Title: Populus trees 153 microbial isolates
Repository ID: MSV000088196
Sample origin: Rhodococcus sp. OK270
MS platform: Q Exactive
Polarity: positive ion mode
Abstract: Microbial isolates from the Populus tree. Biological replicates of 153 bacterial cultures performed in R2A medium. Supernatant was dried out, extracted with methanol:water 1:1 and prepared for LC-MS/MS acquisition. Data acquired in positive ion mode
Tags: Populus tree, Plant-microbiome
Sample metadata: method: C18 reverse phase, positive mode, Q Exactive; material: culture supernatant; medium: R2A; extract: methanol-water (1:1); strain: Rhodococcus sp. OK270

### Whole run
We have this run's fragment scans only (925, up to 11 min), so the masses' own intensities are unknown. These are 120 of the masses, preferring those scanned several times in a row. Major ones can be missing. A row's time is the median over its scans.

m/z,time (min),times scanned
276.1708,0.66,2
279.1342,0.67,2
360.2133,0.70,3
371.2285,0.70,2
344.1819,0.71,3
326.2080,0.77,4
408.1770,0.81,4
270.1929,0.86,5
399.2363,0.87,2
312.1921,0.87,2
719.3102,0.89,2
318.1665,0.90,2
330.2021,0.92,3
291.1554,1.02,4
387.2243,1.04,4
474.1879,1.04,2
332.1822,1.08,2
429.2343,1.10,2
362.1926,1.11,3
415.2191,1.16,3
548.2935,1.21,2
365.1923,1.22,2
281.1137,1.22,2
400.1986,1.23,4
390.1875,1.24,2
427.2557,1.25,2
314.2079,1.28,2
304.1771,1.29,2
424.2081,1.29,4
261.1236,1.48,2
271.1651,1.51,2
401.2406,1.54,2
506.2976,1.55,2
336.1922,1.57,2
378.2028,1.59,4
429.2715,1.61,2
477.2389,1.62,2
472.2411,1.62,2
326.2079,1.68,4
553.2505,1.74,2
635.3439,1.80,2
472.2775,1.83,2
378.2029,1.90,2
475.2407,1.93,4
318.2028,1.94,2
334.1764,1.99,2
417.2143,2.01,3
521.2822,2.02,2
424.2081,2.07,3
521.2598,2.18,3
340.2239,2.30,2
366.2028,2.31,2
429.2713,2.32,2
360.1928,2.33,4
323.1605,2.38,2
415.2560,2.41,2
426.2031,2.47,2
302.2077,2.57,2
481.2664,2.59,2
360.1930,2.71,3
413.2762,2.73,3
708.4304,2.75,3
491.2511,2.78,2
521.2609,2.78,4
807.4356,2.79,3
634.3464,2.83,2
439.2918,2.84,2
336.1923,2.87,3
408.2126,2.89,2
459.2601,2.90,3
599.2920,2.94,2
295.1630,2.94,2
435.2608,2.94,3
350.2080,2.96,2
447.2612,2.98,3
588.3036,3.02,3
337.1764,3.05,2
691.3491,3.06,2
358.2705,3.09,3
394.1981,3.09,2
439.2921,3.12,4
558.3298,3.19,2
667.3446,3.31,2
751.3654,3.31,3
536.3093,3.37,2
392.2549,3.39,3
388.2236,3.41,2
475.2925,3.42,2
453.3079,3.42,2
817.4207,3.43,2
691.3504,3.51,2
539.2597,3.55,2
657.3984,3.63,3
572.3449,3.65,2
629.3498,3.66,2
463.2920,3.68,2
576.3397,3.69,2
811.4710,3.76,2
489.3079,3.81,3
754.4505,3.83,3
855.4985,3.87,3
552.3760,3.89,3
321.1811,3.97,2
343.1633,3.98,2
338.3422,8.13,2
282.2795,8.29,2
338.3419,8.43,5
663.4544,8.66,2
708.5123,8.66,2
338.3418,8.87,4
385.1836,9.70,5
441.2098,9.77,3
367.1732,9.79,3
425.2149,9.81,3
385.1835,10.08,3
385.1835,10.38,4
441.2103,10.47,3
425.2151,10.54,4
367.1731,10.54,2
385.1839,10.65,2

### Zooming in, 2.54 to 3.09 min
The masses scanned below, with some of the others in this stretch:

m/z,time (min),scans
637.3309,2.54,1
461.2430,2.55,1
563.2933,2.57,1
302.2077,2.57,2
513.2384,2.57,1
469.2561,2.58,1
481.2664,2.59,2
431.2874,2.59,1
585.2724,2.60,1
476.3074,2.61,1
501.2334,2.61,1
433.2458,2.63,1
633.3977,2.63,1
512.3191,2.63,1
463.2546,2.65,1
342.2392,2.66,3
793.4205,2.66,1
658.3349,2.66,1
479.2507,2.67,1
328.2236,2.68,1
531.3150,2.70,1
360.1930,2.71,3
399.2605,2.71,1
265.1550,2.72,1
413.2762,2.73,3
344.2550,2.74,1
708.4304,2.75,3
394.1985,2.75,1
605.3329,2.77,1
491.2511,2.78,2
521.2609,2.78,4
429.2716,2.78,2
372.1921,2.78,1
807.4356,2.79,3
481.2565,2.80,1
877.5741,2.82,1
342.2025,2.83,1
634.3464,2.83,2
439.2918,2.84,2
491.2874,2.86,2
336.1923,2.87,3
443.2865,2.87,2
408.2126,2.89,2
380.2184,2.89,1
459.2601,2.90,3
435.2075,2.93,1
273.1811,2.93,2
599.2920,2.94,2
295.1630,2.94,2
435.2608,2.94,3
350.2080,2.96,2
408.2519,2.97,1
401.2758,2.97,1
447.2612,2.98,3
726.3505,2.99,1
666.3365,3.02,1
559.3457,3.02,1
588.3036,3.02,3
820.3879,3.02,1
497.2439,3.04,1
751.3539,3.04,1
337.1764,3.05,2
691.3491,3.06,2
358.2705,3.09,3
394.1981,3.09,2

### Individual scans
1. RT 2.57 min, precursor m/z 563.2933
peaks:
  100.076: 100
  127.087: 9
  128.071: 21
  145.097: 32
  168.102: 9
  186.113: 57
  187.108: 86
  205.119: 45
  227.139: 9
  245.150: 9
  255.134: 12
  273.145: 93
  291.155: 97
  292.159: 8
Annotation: Small ions: 145.097 C6H13N2O2+, 128.071 C6H10NO2+, 127.087 C6H11N2O+, 100.076 C5H10NO+. Ranked ion formulas (unconfirmed): C24H43N4O11+, score 0.33.

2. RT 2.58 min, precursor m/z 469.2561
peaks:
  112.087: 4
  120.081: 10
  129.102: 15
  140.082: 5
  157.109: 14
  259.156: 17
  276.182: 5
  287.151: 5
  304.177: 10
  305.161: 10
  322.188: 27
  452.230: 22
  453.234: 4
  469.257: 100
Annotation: Neutral losses: NH3 to 452.230. Tentatively Arg-Phe-Phe, NC(N)=NCCCC(N)C(=O)NC(Cc1ccccc1)C(=O)NC(Cc1ccccc1)C(=O)O or a related isomer (C24H32N6O4, [M+H]+). Estimated probability 0.52. Class: Polypeptides.
Candidates for C24H32N6O4 [M+H]+, with the chance of each:
- Arg-Phe-Phe, NC(N)=NCCCC(N)C(=O)NC(Cc1ccccc1)C(=O)NC(Cc1ccccc1)C(=O)O 0.39
- Phe-Arg-Phe, NC(N)=NCCCC(NC(=O)C(N)Cc1ccccc1)C(=O)NC(Cc1ccccc1)C(=O)O 0.05
- something else 0.56

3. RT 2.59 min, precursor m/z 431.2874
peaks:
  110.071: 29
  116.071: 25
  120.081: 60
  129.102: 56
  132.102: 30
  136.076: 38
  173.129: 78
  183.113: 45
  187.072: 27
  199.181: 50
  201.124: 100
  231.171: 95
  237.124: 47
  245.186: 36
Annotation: Tentative composition C20H39N4O6+. This ion alone may not settle the call. Estimated probability 0.76.

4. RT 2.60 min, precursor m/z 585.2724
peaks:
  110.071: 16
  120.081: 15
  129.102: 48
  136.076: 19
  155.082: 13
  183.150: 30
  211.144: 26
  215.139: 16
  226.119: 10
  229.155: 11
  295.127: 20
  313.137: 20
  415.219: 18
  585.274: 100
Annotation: Small ions: 155.082 C7H11N2O2+, 110.071 C5H8N3+. Ranked ion formulas (unconfirmed): C21H41N6O13+, score 0.25.

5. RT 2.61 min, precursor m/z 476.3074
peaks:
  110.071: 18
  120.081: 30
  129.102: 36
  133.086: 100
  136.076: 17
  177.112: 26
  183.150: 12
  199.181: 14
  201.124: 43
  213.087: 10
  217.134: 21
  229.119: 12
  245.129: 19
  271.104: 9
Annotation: Ion formula C20H46NO11+; adduct and structure open.

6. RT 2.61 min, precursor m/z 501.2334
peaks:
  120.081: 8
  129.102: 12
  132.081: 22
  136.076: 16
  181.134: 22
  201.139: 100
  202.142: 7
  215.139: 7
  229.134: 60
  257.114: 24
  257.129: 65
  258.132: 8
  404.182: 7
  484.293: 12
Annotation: Tentative composition C25H33N4O7+. Estimated probability 0.59.

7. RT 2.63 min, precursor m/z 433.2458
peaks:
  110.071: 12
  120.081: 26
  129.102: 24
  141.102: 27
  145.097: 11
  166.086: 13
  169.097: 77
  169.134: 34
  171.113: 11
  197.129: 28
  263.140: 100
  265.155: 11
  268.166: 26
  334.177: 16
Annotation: C22H33N4O5+; most likely C22H32N4O5 as [M+H]+. No structure assigned. Estimated probability 0.96. Class: Polypeptides.

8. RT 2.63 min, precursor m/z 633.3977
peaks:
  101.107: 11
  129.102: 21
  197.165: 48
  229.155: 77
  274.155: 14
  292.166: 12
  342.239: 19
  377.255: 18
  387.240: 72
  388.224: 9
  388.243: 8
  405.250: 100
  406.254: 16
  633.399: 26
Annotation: C32H53N6O7+; most likely C32H52N6O7 as [M+H]+. No structure assigned. Estimated probability 0.99.

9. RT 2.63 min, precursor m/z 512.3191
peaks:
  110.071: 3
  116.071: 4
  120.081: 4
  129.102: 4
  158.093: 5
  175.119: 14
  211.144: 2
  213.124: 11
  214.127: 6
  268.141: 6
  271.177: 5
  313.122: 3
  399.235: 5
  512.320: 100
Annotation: C23H42N7O6+; most likely C23H41N7O6 as [M+H]+. No structure assigned. Estimated probability 0.79.

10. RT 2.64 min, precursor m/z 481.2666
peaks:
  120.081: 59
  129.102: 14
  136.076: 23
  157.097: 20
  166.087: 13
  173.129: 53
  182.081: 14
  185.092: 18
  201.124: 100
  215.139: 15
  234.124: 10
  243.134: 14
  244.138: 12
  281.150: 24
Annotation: Tentative composition C23H37N4O7+. This ion alone may not settle the call. Estimated probability 0.87.

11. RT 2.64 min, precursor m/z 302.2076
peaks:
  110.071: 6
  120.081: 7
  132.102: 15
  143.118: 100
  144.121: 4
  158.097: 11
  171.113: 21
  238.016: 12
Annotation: C14H28N3O4+; most likely C14H27N3O4 as [M+H]+. No structure assigned. Estimated probability 0.95.
Candidates for C14H27N3O4 [M+H]+, with the chance of each:
- Gly-Leu-Leu, CC(C)CC(NC(=O)C(CC(C)C)NC(=O)CN)C(=O)O 0.07
- Gly-Leu-Ile, CCC(C)C(NC(=O)C(CC(C)C)NC(=O)CN)C(=O)O 0.06
- CC(C)CC(N)C(=O)NCC(=O)NC(CC(C)C)C(=O)O 0.05
- something else 0.82

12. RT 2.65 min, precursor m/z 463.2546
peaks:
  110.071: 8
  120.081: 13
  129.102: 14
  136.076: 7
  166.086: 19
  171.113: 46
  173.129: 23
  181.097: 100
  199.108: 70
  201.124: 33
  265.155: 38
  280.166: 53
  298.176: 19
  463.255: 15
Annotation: C23H35N4O6+; most likely C23H34N4O6 as [M+H]+. No structure assigned. Estimated probability 0.95. Class: Polypeptides.

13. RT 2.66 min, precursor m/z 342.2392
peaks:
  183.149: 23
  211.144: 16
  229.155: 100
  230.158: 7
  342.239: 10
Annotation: [M+H]+ of C17H31N3O4: diprotin A, CCC(C)C(N)C(=O)N1CCCC1C(=O)NC(C(=O)O)C(C)CC, or an isomer much like it. Estimated probability 0.98. Class: Carboxylic acids and derivatives.
Candidates for C17H31N3O4 [M+H]+, with the chance of each:
- diprotin A, CCC(C)C(N)C(=O)N1CCCC1C(=O)NC(C(=O)O)C(C)CC 0.20
- Leu-Pro-Ile, CCC(C)C(NC(=O)C1CCCN1C(=O)C(N)CC(C)C)C(=O)O 0.07
- Ile-Pro-Leu, CCC(C)C(N)C(=O)N1CCCC1C(=O)NC(CC(C)C)C(=O)O 0.06
- Leu-Pro-Leu, CC(C)CC(N)C(=O)N1CCCC1C(=O)NC(CC(C)C)C(=O)O 0.05
- something else 0.62

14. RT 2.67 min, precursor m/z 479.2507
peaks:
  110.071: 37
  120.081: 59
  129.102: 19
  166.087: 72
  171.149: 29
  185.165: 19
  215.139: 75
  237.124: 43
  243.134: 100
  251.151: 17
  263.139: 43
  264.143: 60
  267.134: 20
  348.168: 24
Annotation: C23H35N4O7+; most likely C23H34N4O7 as [M+H]+. No structure assigned. Estimated probability 0.97.

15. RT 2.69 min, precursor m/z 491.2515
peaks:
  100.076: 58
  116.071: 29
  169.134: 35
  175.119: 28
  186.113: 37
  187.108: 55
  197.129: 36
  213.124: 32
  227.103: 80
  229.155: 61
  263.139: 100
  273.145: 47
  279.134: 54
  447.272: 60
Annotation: C24H35N4O7+; most likely C24H34N4O7 as [M+H]+. No structure assigned. Estimated probability 0.74.

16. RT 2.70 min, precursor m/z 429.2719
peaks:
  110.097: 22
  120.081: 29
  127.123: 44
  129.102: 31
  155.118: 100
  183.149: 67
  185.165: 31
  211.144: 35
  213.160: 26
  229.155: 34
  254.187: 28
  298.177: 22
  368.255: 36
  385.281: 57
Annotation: Neutral losses: CO2 to 385.281. Tentative composition C20H37N4O6+. Estimated probability 0.64.

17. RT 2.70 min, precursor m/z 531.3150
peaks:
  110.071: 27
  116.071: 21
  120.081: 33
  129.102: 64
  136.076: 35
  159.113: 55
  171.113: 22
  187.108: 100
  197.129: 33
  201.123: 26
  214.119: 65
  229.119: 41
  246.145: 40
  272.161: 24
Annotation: Small ions: 171.113 C8H15N2O2+, 159.113 C7H15N2O2+, 116.071 C5H10NO2+, 110.071 C5H8N3+. Ranked ion formulas (unconfirmed): C23H43N6O8+, score 0.14.

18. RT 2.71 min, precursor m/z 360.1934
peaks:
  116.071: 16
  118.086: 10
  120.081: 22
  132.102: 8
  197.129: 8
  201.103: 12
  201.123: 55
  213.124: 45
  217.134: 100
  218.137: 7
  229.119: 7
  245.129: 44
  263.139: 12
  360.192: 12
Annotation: Tentatively Pro-Phe-Pro, O=C(NC(Cc1ccccc1)C(=O)N1CCCC1C(=O)O)C1CCCN1 or a related isomer (C19H25N3O4, [M+H]+). Estimated probability 0.51. Class: Polypeptides.
Candidates for C19H25N3O4 [M+H]+, with the chance of each:
- Pro-Phe-Pro, O=C(NC(Cc1ccccc1)C(=O)N1CCCC1C(=O)O)C1CCCN1 0.28
- Phe-Pro-Pro, NC(Cc1ccccc1)C(=O)N1CCCC1C(=O)N1CCCC1C(=O)O 0.22
- something else 0.50

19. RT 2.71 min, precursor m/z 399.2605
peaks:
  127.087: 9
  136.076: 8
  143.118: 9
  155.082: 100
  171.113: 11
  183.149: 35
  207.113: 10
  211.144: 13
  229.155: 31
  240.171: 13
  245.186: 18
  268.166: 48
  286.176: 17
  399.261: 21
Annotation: C19H35N4O5+; most likely C19H34N4O5 as [M+H]+. No structure assigned. Estimated probability 0.95. Class: Polypeptides.

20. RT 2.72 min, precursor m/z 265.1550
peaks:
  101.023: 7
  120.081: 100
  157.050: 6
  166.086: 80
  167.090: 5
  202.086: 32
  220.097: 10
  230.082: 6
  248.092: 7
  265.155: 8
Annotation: Ion formula C14H21N2O3+; adduct and structure open. Estimated probability 1.00. Class: Carboxylic acids and derivatives.

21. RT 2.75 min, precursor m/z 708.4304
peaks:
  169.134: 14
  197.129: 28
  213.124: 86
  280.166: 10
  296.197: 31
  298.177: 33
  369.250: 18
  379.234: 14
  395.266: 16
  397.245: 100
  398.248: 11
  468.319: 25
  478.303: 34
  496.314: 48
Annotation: Likely CC(C)C(NC(=O)C(NC(=O)C1CCCN1C(=O)C(N)C(C)O)C(C)C)C(=O)NC(C(=O)N1CCCC1C(=O)N1CCCC1C(=O)O)C(C)C or a close isomer (C34H57N7O9, [M+H]+). Estimated probability 0.80. Class: Polypeptides.

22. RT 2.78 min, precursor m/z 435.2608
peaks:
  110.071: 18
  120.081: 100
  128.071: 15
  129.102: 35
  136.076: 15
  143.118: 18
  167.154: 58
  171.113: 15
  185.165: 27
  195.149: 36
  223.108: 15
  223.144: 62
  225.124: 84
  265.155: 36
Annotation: Tentative composition C22H35N4O5+. Estimated probability 0.72.

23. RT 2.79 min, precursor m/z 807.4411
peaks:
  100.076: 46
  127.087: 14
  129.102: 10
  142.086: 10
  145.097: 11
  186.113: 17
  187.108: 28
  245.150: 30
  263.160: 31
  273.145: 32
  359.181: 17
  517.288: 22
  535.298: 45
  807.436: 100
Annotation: Small ions: 145.097 C6H13N2O2+, 142.086 C7H12NO2+, 127.087 C6H11N2O+, 100.076 C5H10NO+.

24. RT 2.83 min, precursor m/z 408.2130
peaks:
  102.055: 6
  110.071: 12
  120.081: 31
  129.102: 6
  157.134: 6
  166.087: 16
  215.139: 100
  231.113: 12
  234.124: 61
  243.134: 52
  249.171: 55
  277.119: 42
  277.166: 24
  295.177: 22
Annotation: Tentatively Leu-Phe-Glu, CC(C)CC(N)C(=O)NC(Cc1ccccc1)C(=O)NC(CCC(=O)O)C(=O)O or a related isomer (C20H29N3O6, [M+H]+). Estimated probability 0.50.

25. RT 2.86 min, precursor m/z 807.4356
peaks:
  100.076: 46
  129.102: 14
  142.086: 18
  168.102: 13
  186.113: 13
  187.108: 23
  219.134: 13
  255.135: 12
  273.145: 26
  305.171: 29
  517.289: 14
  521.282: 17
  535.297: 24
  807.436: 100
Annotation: Small ions: 142.086 C7H12NO2+, 100.076 C5H10NO+.

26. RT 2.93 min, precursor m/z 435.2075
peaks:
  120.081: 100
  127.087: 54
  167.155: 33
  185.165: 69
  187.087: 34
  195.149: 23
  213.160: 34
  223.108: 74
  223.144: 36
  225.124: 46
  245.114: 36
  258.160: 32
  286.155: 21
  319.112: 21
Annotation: Small ions: 167.155 C10H19N2+, 127.087 C6H11N2O+.

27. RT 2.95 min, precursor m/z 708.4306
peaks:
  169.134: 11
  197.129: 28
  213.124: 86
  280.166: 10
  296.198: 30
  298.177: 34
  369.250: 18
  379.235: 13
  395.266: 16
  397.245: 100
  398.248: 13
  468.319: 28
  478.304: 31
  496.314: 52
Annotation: Likely CC(C)C(NC(=O)C(NC(=O)C1CCCN1C(=O)C(N)C(C)O)C(C)C)C(=O)NC(C(=O)N1CCCC1C(=O)N1CCCC1C(=O)O)C(C)C or a close isomer (C34H57N7O9, [M+H]+). Estimated probability 0.79. Class: Polypeptides.

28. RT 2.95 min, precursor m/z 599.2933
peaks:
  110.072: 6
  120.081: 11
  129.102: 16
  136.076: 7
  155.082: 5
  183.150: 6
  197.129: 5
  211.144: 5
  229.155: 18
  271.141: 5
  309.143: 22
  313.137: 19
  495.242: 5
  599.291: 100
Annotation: Small ions: 155.082 C7H11N2O2+, 110.072 C5H8N3+.

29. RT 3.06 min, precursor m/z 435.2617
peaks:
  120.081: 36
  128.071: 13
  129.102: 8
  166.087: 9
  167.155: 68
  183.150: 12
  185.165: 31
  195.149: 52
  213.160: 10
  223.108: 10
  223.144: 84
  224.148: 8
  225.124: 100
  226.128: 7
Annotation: C22H35N4O5+; most likely C22H34N4O5 as [M+H]+. No structure assigned. Estimated probability 0.72.

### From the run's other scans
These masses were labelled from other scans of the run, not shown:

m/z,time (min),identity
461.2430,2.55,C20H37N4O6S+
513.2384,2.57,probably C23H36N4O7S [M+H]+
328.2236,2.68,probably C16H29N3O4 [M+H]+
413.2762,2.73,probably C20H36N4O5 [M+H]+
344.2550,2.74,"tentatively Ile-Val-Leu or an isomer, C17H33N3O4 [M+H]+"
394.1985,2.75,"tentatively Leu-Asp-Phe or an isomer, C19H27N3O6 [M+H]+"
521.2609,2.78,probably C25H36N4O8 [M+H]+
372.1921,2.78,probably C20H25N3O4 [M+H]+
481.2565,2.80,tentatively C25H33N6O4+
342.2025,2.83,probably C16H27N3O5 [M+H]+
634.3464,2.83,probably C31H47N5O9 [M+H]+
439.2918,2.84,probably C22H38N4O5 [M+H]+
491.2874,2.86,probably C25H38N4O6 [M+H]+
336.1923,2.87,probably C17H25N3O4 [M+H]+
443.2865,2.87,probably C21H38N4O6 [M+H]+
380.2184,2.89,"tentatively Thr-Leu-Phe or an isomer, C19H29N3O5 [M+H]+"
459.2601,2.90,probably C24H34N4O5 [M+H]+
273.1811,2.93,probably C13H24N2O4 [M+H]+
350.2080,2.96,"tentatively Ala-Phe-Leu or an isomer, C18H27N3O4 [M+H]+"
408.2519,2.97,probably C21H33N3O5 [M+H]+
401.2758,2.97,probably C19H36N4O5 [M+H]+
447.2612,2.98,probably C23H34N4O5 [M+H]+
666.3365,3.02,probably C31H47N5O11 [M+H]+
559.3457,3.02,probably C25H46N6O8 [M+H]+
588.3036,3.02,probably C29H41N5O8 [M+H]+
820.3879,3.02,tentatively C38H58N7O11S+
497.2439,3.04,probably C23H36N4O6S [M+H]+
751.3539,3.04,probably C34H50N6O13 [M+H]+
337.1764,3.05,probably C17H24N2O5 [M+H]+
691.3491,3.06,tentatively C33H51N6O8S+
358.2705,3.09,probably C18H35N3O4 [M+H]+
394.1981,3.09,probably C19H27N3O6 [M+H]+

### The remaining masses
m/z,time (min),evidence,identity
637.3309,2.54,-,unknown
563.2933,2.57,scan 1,unknown
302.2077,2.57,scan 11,probably C14H27N3O4 [M+H]+
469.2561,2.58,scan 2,"tentatively Arg-Phe-Phe or an isomer, C24H32N6O4 [M+H]+"
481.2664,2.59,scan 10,tentatively C23H37N4O7+
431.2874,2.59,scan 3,tentatively C20H39N4O6+
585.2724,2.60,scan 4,unknown
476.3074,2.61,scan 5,probably C20H46NO11+
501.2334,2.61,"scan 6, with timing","tentatively C25H33N4O7+, though it may just be [M+Na]+ of the molecule that gives 479.2507 (C23H34N4O7)"
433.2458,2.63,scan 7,probably C22H32N4O5 [M+H]+
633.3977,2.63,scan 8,probably C32H52N6O7 [M+H]+
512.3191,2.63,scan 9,probably C23H41N7O6 [M+H]+
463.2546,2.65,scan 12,probably C23H34N4O6 [M+H]+
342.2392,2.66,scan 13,"diprotin A or an isomer, C17H31N3O4 [M+H]+"
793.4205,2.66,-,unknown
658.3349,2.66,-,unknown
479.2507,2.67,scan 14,probably C23H34N4O7 [M+H]+
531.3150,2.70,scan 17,unknown
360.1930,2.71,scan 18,"tentatively Pro-Phe-Pro or an isomer, C19H25N3O4 [M+H]+"
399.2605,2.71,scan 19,probably C19H34N4O5 [M+H]+
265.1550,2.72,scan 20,C14H21N2O3+
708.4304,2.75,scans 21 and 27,"likely CC(C)C(NC(=O)C(NC(=O)C1CCCN1C(=O)C(N)C(C)O)C(C)C)C(=O)NC(C(=O)N1CCCC1C(=O)N1CCCC1C(=O)O)C(C)C or an isomer, C34H57N7O9 [M+H]+"
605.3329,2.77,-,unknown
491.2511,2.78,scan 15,probably C24H34N4O7 [M+H]+
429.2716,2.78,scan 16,tentatively C20H37N4O6+
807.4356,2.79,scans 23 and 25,unknown
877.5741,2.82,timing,probably [2M+H]+ of the molecule that gives 439.2918 (C22H38N4O5)
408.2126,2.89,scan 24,"tentatively Leu-Phe-Glu or an isomer, C20H29N3O6 [M+H]+"
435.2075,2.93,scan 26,unknown
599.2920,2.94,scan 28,unknown
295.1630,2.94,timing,probably [M+Na]+ of the molecule that gives 273.1811 (C13H24N2O4)
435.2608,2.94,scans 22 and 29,probably C22H34N4O5 [M+H]+
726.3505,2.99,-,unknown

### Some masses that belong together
- At 2.84 min, 2 masses probably come from one molecule, C22H38N4O5: 439.2918 [M+H]+ and 877.5741 [2M+H]+.
- At 2.93 min, 2 masses probably come from one molecule, C13H24N2O4: 273.1811 [M+H]+ and 295.1630 [M+Na]+.